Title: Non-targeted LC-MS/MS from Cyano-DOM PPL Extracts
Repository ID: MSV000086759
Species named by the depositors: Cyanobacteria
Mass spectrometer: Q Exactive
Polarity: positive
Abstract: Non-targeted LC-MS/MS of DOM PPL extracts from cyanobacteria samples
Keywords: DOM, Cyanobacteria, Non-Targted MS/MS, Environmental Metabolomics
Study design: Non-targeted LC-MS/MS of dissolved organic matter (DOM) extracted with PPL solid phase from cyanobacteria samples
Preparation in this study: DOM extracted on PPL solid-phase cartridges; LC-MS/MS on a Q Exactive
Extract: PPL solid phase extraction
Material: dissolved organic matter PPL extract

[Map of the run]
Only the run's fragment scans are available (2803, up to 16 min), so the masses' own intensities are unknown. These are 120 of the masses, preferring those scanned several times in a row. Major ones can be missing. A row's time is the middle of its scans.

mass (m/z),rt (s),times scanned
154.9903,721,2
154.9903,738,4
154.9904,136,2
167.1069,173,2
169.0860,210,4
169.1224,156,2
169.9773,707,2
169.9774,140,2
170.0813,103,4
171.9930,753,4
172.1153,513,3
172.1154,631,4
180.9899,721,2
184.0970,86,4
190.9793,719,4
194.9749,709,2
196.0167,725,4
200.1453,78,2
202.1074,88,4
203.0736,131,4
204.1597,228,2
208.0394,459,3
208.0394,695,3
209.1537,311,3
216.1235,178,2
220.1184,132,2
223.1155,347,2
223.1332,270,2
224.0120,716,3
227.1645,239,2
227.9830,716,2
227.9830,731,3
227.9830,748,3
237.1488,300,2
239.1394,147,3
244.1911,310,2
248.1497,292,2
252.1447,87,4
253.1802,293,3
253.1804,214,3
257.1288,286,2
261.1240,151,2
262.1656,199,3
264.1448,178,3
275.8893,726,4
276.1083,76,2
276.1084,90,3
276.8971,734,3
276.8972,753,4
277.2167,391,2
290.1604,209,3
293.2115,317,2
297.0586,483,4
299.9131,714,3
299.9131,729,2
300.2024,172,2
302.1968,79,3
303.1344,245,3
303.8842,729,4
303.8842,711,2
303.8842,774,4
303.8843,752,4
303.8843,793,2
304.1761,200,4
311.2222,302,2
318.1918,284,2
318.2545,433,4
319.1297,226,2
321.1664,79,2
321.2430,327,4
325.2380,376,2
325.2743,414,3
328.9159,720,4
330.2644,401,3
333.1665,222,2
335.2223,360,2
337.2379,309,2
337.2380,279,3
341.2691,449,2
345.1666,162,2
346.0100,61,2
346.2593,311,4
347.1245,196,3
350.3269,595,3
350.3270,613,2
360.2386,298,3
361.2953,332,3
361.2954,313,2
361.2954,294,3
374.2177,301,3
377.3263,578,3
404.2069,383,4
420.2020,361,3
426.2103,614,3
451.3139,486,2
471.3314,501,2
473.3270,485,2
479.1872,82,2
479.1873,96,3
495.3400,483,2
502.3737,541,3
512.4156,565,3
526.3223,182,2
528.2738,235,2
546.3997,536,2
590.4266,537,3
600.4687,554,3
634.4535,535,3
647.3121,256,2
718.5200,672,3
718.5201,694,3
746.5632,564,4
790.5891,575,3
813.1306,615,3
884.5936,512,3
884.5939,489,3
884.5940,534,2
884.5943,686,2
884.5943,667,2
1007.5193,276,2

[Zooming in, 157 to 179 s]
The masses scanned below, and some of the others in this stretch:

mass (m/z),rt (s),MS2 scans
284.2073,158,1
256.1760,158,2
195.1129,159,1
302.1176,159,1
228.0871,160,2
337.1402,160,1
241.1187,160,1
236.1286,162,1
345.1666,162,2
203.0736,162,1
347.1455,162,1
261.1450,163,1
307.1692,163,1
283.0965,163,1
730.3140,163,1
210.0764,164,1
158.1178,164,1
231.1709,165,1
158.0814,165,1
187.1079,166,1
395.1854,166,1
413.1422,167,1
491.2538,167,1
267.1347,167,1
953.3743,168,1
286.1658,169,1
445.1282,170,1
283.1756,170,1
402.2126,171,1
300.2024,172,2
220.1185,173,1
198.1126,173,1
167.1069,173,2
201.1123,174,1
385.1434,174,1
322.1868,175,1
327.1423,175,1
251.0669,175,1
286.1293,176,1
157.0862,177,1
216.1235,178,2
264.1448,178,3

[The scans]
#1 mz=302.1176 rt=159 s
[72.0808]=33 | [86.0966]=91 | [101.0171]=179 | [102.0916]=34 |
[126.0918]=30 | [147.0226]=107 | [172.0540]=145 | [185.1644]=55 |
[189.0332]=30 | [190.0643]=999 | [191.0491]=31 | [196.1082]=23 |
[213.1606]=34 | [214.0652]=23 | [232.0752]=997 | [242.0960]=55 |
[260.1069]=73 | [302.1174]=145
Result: C12H20N3O4S+; most likely C12H19N3O4S as [M+H]+. No structure assigned.
Peaks: m/z 86.0966 C5H12N+ | m/z 101.0171 C3H5N2S+ | m/z 172.0540 C6H10N3OS+ | m/z 190.0643 C6H12N3O2S+ | m/z 232.0752 C8H14N3O3S+ | m/z 242.0960 C10H16N3O2S+ | m/z 260.1069 C10H18N3O3S+ | m/z 302.1174 C12H20N3O4S+ (precursor)

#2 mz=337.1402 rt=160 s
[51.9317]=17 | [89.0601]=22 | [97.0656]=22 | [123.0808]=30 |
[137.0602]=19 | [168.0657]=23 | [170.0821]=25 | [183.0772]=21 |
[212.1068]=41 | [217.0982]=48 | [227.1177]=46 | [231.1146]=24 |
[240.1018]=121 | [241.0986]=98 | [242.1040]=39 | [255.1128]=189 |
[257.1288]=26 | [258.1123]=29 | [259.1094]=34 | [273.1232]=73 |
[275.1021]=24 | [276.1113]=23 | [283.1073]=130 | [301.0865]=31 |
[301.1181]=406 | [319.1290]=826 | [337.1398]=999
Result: C16H21N2O6+; most likely C16H20N2O6 as [M+H]+. No structure assigned.
Peaks: m/z 212.1068 C14H14NO+ | m/z 217.0982 C12H13N2O2+ | m/z 227.1177 C14H15N2O+ | m/z 240.1018 C15H14NO2+ | m/z 255.1128 C15H15N2O2+ | m/z 273.1232 C15H17N2O3+ | m/z 283.1073 C16H15N2O3+ | m/z 301.1181 C16H17N2O4+ | m/z 319.1290 C16H19N2O5+ | m/z 337.1398 C16H21N2O6+ (precursor)

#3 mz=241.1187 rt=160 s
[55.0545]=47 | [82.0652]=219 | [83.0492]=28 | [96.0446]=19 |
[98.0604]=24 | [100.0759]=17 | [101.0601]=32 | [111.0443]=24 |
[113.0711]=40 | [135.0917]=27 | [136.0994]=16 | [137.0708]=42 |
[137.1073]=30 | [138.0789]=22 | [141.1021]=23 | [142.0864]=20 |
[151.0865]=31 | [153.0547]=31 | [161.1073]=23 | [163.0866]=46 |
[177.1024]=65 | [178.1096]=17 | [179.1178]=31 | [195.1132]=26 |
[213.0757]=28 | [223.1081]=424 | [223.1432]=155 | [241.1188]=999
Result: Ion formula C11H17N2O4+; adduct and structure open.
Peaks: m/z 55.0545 C4H7+ | m/z 82.0652 C5H8N+ | m/z 83.0492 C5H7O+ | m/z 96.0446 C5H6NO+ | m/z 98.0604 C5H8NO+ | m/z 101.0601 C5H9O2+ | m/z 111.0443 C6H7O2+ | m/z 113.0711 C5H9N2O+ | m/z 135.0917 C8H11N2+ | m/z 137.0708 C7H9N2O+ | m/z 137.1073 C8H13N2+ | m/z 141.1021 C7H13N2O+ | m/z 142.0864 C7H12NO2+ | m/z 151.0865 C8H11N2O+ | m/z 153.0547 C8H9O3+ | m/z 161.1073 C10H13N2+ | m/z 163.0866 C9H11N2O+ | m/z 177.1024 C10H13N2O+ | m/z 179.1178 C10H15N2O+ | m/z 195.1132 C10H15N2O2+ | m/z 223.1081 C11H15N2O3+ | m/z 241.1188 C11H17N2O4+ (precursor)

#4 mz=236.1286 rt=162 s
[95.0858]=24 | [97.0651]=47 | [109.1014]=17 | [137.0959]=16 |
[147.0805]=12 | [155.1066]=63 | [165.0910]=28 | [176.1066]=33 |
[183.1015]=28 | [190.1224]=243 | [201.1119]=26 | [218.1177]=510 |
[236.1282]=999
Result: Ion formula C13H18NO3+; adduct and structure open.
Peaks: m/z 95.0858 C7H11+ | m/z 97.0651 C6H9O+ | m/z 155.1066 C9H15O2+ | m/z 165.0910 C10H13O2+ | m/z 176.1066 C11H14NO+ | m/z 183.1015 C10H15O3+ | m/z 190.1224 C12H16NO+ | m/z 218.1177 C13H16NO2+ | m/z 236.1282 C13H18NO3+ (precursor)

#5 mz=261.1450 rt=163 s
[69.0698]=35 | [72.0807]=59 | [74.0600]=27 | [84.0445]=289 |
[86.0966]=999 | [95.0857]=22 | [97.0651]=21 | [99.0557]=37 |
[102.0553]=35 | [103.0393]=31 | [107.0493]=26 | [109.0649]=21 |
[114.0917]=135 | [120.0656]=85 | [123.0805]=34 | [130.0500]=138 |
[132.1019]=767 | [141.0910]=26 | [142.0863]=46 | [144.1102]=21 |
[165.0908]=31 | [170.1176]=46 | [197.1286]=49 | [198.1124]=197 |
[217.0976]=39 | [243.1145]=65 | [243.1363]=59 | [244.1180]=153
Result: [M+H]+ of C11H20N2O5. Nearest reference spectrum gamma-Glutamylleucine, CC(C)CC(N=C(O)CCC(N)C(=O)O)C(=O)O; the fit is partial, so an isomer is as likely.
Peaks: m/z 84.0445 C4H6NO+ | m/z 86.0966 C5H12N+ | m/z 102.0553 C4H8NO2+ | m/z 130.0500 C5H8NO3+ | m/z 132.1019 C6H14NO2+ | m/z 170.1176 C9H16NO2+ | m/z 198.1124 C10H16NO3+ | m/z 244.1180 C11H18NO5+

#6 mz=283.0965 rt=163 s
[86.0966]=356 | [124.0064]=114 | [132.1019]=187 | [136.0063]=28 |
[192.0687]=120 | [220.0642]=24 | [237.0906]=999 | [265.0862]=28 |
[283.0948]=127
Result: C9H19N2O6S+; most likely C9H18N2O6S as [M+H]+. No structure assigned.
Ranked candidates for C9H18N2O6S [M+H]+: CC(C)CC(NC(=O)C(N)CS(=O)(=O)O)C(=O)O (in silico) (0.13) | 2-[(2-amino-3-sulfopropanoyl)amino]-3-methylpentanoic acid, CCC(C)C(NC(=O)C(N)CS(=O)(=O)O)C(=O)O (0.09) | not listed (0.78)
Peaks: m/z 86.0966 C5H12N+ | m/z 124.0064 C2H6NO3S+ | m/z 132.1019 C6H14NO2+ | m/z 192.0687 C7H14NO3S+ | m/z 237.0906 C8H17N2O4S+ | m/z 283.0948 C9H19N2O6S+ (precursor)

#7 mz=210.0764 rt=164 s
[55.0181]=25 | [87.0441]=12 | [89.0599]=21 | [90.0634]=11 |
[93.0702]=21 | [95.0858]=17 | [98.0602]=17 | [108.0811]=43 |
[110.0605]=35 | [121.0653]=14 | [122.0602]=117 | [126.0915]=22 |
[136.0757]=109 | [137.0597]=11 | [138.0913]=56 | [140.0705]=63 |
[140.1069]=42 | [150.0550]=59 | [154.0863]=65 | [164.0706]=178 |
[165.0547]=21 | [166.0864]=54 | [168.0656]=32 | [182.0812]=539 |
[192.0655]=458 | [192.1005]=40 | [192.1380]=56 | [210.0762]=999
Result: Ion formula C10H12NO4+; adduct and structure open.
Peaks: m/z 55.0181 C3H3O+ | m/z 108.0811 C7H10N+ | m/z 110.0605 C6H8NO+ | m/z 122.0602 C7H8NO+ | m/z 136.0757 C8H10NO+ | m/z 138.0913 C8H12NO+ | m/z 140.0705 C7H10NO2+ | m/z 150.0550 C8H8NO2+ | m/z 154.0863 C8H12NO2+ | m/z 164.0706 C9H10NO2+ | m/z 166.0864 C9H12NO2+ | m/z 168.0656 C8H10NO3+ | m/z 182.0812 C9H12NO3+ | m/z 192.0655 C10H10NO3+ | m/z 210.0762 C10H12NO4+ (precursor)

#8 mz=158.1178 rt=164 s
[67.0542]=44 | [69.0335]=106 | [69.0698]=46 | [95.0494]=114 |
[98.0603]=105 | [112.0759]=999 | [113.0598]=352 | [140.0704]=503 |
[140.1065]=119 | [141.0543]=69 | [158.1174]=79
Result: C8H16NO2+; most likely C8H15NO2 as [M+H]+. No structure assigned.
Peaks: m/z 67.0542 C5H7+ | m/z 69.0335 C4H5O+ | m/z 69.0698 C5H9+ | m/z 95.0494 C6H7O+ | m/z 98.0603 C5H8NO+ | m/z 112.0759 C6H10NO+ | m/z 113.0598 C6H9O2+ | m/z 140.1065 C8H14NO+ | m/z 158.1174 C8H16NO2+ (precursor)

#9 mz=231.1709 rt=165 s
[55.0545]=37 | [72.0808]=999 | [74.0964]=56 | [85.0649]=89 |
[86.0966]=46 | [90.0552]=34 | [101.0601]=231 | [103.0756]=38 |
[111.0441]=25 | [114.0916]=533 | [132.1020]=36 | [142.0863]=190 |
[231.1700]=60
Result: C11H23N2O3+; most likely C11H22N2O3 as [M+H]+. No structure assigned.
Peaks: m/z 72.0808 C4H10N+ | m/z 74.0964 C4H12N+ | m/z 85.0649 C5H9O+ | m/z 86.0966 C5H12N+ | m/z 101.0601 C5H9O2+ | m/z 114.0916 C6H12NO+ | m/z 142.0863 C7H12NO2+ | m/z 231.1700 C11H23N2O3+ (precursor)

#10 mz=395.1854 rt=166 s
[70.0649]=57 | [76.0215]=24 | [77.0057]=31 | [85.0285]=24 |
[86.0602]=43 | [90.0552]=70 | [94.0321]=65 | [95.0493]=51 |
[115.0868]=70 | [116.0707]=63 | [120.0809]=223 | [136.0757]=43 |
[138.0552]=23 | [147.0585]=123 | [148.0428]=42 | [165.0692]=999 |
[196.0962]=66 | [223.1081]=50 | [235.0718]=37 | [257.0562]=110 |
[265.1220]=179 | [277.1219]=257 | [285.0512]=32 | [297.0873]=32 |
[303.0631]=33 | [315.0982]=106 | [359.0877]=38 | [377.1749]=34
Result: Tentative formulas, best first: C16H31N2O7S+, score 0.77. Under C16H31N2O7S+: fragments: 277.1219 C11H21N2O4S+, 265.1220 C10H21N2O4S+, 196.0962 C10H14NO3+, 148.0428 C5H10NO2S+, 147.0585 C5H11N2OS+, 136.0757 C8H10NO+, 120.0809 C8H10N+, 116.0707 C5H10NO2+, 115.0868 C5H11N2O+, 95.0493 C6H7O+, 94.0321 C2H8NOS+, 90.0552 C3H8NO2+, 86.0602 C4H8NO+, 70.0649 C4H8N+.

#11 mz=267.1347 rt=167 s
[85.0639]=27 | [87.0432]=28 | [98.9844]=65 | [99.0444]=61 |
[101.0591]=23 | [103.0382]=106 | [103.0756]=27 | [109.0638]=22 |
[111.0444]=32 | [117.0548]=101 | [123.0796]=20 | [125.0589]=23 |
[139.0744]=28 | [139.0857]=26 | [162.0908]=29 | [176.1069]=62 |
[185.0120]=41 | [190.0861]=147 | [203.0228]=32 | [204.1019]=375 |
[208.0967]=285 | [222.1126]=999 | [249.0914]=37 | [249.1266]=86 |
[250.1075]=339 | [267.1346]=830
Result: Ion formula C13H19N2O4+; adduct and structure open.
Peaks: m/z 99.0444 C5H7O2+ | m/z 103.0382 C4H7O3+ | m/z 117.0548 C5H9O3+ | m/z 176.1069 C11H14NO+ | m/z 190.0861 C11H12NO2+ | m/z 204.1019 C12H14NO2+ | m/z 208.0967 C11H14NO3+ | m/z 222.1126 C12H16NO3+ | m/z 250.1075 C13H16NO4+ | m/z 267.1346 C13H19N2O4+ (precursor)

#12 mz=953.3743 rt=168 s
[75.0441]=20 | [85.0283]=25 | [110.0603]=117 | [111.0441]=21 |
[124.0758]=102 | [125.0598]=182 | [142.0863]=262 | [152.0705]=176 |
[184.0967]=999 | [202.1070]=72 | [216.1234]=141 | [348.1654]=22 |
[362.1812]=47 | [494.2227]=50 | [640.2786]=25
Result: Fragments with one fitting formula: 152.0705 C8H10NO2+, 142.0863 C7H12NO2+, 125.0598 C7H9O2+, 124.0758 C7H10NO+, 110.0603 C6H8NO+.

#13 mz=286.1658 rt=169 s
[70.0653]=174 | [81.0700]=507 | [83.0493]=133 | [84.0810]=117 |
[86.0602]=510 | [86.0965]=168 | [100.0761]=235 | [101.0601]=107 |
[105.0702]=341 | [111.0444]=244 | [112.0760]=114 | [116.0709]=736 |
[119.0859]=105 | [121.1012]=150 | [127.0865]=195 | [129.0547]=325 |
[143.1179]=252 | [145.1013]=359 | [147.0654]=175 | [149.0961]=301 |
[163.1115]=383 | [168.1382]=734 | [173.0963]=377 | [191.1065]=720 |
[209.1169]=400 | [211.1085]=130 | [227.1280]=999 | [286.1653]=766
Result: Best ion formula, uncertain: C14H24NO5+.
Peaks: m/z 81.0700 C6H9+ | m/z 83.0493 C5H7O+ | m/z 101.0601 C5H9O2+ | m/z 105.0702 C8H9+ | m/z 111.0444 C6H7O2+ | m/z 119.0859 C9H11+ | m/z 121.1012 C9H13+ | m/z 129.0547 C6H9O3+ | m/z 145.1013 C11H13+ | m/z 147.0654 C6H11O4+ | m/z 149.0961 C10H13O+ | m/z 163.1115 C11H15O+ | m/z 168.1382 C10H18NO+ | m/z 173.0963 C12H13O+ | m/z 191.1065 C12H15O2+ | m/z 209.1169 C12H17O3+ | m/z 227.1280 C12H19O4+ | m/z 286.1653 C14H24NO5+ (precursor)

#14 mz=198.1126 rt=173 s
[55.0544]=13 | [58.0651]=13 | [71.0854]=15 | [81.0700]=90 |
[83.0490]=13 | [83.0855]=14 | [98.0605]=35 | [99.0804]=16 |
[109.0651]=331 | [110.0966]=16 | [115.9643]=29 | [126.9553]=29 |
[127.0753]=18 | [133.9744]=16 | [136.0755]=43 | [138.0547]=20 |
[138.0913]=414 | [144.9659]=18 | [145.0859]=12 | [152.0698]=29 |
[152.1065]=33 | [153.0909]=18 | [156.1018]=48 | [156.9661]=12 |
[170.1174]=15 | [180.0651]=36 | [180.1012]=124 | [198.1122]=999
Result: Ion formula C10H16NO3+; adduct and structure open. Possibly formed in the source.
Peaks: m/z 81.0700 C6H9+ | m/z 98.0605 C5H8NO+ | m/z 109.0651 C7H9O+ | m/z 127.0753 C7H11O2+ | m/z 136.0755 C8H10NO+ | m/z 138.0547 C7H8NO2+ | m/z 138.0913 C8H12NO+ | m/z 152.0698 C8H10NO2+ | m/z 152.1065 C9H14NO+ | m/z 153.0909 C9H13O2+ | m/z 156.1018 C8H14NO2+ | m/z 180.1012 C10H14NO2+ | m/z 198.1122 C10H16NO3+ (precursor)

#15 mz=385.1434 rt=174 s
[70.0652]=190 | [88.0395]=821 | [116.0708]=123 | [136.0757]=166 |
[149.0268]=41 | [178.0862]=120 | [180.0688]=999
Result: C17H25N2O6S+; most likely C17H24N2O6S as [M+H]+. No structure assigned.
Ranked candidates for C17H24N2O6S [M+H]+: CC(=O)NC(Cc1ccc(O)cc1)C(=O)N(C)C(CC[S+](C)[O-])C(=O)O (in silico) (0.10) | not listed (0.90)
Peaks: m/z 70.0652 C4H8N+ | m/z 88.0395 C3H6NO2+ | m/z 116.0708 C5H10NO2+ | m/z 136.0757 C8H10NO+ | m/z 149.0268 C5H9O3S+ | m/z 178.0862 C10H12NO2+ | m/z 180.0688 C6H14NO3S+

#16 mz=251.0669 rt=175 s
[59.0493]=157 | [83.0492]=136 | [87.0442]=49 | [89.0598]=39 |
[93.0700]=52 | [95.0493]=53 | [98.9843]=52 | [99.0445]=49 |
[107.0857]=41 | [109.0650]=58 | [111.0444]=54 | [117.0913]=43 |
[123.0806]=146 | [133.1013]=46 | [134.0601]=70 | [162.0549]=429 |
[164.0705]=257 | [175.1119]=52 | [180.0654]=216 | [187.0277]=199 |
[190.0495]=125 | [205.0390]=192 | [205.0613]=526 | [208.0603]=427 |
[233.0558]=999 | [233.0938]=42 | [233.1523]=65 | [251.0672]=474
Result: C11H11N2O5+; most likely C11H10N2O5 as [M+H]+. No structure assigned.
Peaks: m/z 59.0493 C3H7O+ | m/z 83.0492 C5H7O+ | m/z 87.0442 C4H7O2+ | m/z 93.0700 C7H9+ | m/z 95.0493 C6H7O+ | m/z 99.0445 C5H7O2+ | m/z 107.0857 C8H11+ | m/z 109.0650 C7H9O+ | m/z 111.0444 C6H7O2+ | m/z 123.0806 C8H11O+ | m/z 134.0601 C8H8NO+ | m/z 162.0549 C9H8NO2+ | m/z 164.0705 C9H10NO2+ | m/z 180.0654 C9H10NO3+ | m/z 190.0495 C10H8NO3+ | m/z 205.0613 C10H9N2O3+ | m/z 208.0603 C10H10NO4+ | m/z 233.0558 C11H9N2O4+ | m/z 251.0672 C11H11N2O5+ (precursor)

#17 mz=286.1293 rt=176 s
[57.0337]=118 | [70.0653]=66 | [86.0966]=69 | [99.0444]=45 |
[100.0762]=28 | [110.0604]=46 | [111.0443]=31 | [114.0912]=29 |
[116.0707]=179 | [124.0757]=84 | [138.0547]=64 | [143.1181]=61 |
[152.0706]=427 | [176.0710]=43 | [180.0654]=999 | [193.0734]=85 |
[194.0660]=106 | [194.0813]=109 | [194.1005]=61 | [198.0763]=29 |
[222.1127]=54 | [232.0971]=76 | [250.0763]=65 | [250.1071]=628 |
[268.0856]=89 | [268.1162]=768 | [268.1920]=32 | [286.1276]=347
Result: C13H20NO6+; most likely C13H19NO6 as [M+H]+. No structure assigned.
Peaks: m/z 57.0337 C3H5O+ | m/z 70.0653 C4H8N+ | m/z 86.0966 C5H12N+ | m/z 99.0444 C5H7O2+ | m/z 110.0604 C6H8NO+ | m/z 116.0707 C5H10NO2+ | m/z 124.0757 C7H10NO+ | m/z 138.0547 C7H8NO2+ | m/z 152.0706 C8H10NO2+ | m/z 176.0710 C10H10NO2+ | m/z 180.0654 C9H10NO3+ | m/z 194.0660 C6H12NO6+ | m/z 194.0813 C10H12NO3+ | m/z 222.1127 C12H16NO3+ | m/z 232.0971 C13H14NO3+ | m/z 250.1071 C13H16NO4+ | m/z 286.1276 C13H20NO6+ (precursor)

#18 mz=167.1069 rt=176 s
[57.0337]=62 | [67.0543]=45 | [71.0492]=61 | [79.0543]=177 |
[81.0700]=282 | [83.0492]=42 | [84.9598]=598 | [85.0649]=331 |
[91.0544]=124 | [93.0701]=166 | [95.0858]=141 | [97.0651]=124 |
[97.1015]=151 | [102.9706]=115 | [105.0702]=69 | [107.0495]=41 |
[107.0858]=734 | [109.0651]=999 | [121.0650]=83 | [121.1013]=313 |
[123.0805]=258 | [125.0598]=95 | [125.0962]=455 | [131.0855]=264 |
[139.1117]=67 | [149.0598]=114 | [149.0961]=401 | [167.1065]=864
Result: Ion formula C10H15O2+; adduct and structure open.
Peaks: m/z 57.0337 C3H5O+ | m/z 67.0543 C5H7+ | m/z 71.0492 C4H7O+ | m/z 79.0543 C6H7+ | m/z 81.0700 C6H9+ | m/z 83.0492 C5H7O+ | m/z 85.0649 C5H9O+ | m/z 91.0544 C7H7+ | m/z 93.0701 C7H9+ | m/z 95.0858 C7H11+ | m/z 97.0651 C6H9O+ | m/z 97.1015 C7H13+ | m/z 105.0702 C8H9+ | m/z 107.0495 C7H7O+ | m/z 107.0858 C8H11+ | m/z 109.0651 C7H9O+ | m/z 121.0650 C8H9O+ | m/z 121.1013 C9H13+ | m/z 123.0805 C8H11O+ | m/z 125.0598 C7H9O2+ | m/z 125.0962 C8H13O+ | m/z 131.0855 C10H11+ | m/z 139.1117 C9H15O+ | m/z 149.0961 C10H13O+ | m/z 167.1065 C10H15O2+ (precursor)

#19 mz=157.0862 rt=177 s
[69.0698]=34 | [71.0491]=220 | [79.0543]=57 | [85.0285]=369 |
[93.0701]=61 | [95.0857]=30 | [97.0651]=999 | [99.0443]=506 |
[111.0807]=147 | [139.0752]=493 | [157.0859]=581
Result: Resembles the [M+H-H2O]+ spectrum of Monomethyl glutaric acid (COC(=O)CCCC(=O)O, m/z 129.0546); the precursor differs by +C2H4. That gives C8H13O3+. The scaffold is a hypothesis.
Peaks: m/z 71.0491 C4H7O+ | m/z 85.0285 C4H5O2+ | m/z 93.0701 C7H9+ | m/z 95.0857 C7H11+ | m/z 97.0651 C6H9O+ | m/z 99.0443 C5H7O2+ | m/z 111.0807 C7H11O+ | m/z 139.0752 C8H11O2+ | m/z 157.0859 C8H13O3+ (precursor)

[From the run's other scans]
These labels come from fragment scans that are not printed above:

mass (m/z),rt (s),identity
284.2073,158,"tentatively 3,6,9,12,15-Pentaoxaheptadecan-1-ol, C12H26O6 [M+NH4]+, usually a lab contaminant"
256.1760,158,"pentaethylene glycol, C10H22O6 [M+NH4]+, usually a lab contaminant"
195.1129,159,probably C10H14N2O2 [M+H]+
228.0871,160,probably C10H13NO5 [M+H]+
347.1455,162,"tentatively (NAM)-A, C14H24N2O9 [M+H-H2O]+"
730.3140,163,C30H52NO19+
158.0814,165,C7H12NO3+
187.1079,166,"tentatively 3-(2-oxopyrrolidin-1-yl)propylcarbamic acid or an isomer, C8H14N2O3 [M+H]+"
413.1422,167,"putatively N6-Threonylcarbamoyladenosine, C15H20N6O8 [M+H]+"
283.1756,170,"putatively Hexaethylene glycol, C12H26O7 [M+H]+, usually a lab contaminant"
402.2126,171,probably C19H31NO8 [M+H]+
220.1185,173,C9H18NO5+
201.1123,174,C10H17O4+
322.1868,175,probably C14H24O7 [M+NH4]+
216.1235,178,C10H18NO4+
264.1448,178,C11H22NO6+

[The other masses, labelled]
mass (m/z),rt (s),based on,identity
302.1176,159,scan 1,probably C12H19N3O4S [M+H]+
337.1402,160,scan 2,probably C16H20N2O6 [M+H]+
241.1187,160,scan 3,C11H17N2O4+
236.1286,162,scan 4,C13H18NO3+
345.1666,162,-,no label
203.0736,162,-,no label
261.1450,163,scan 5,"tentatively gamma-Glutamylleucine or an isomer, C11H20N2O5 [M+H]+"
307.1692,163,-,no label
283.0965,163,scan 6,probably C9H18N2O6S [M+H]+
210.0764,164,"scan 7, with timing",probably [M+H-H2O]+ of the molecule that gives 228.0871 (C10H13NO5)
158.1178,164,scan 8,probably C8H15NO2 [M+H]+
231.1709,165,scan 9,probably C11H22N2O3 [M+H]+
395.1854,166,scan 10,no label
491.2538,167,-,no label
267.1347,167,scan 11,C13H19N2O4+
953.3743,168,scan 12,no label
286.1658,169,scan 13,tentatively C14H24NO5+
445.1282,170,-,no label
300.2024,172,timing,"probably [M+NH4]+ of the molecule that gives 283.1756 (putatively Hexaethylene glycol), usually a lab contaminant"
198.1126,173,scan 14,C10H16NO3+
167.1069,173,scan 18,C10H15O2+
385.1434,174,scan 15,probably C17H24N2O6S [M+H]+
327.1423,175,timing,probably [M+Na]+ of the molecule that gives 322.1868 (C14H24O7)
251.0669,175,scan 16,probably C11H10N2O5 [M+H]+
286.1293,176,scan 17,probably C13H19NO6 [M+H]+
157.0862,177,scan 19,C8H13O3+

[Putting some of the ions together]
- At 160 s, 2 masses probably come from one molecule, C10H13NO5: 228.0871 [M+H]+ and 210.0764 [M+H-H2O]+.
- At 170 s, 2 masses probably come from one molecule, putatively Hexaethylene glycol (C12H26O7), usually a lab contaminant: 283.1756 [M+H]+ and 300.2024 [M+NH4]+.
- At 175 s, 2 masses probably come from one molecule, C14H24O7: 322.1868 [M+NH4]+ and 327.1423 [M+Na]+.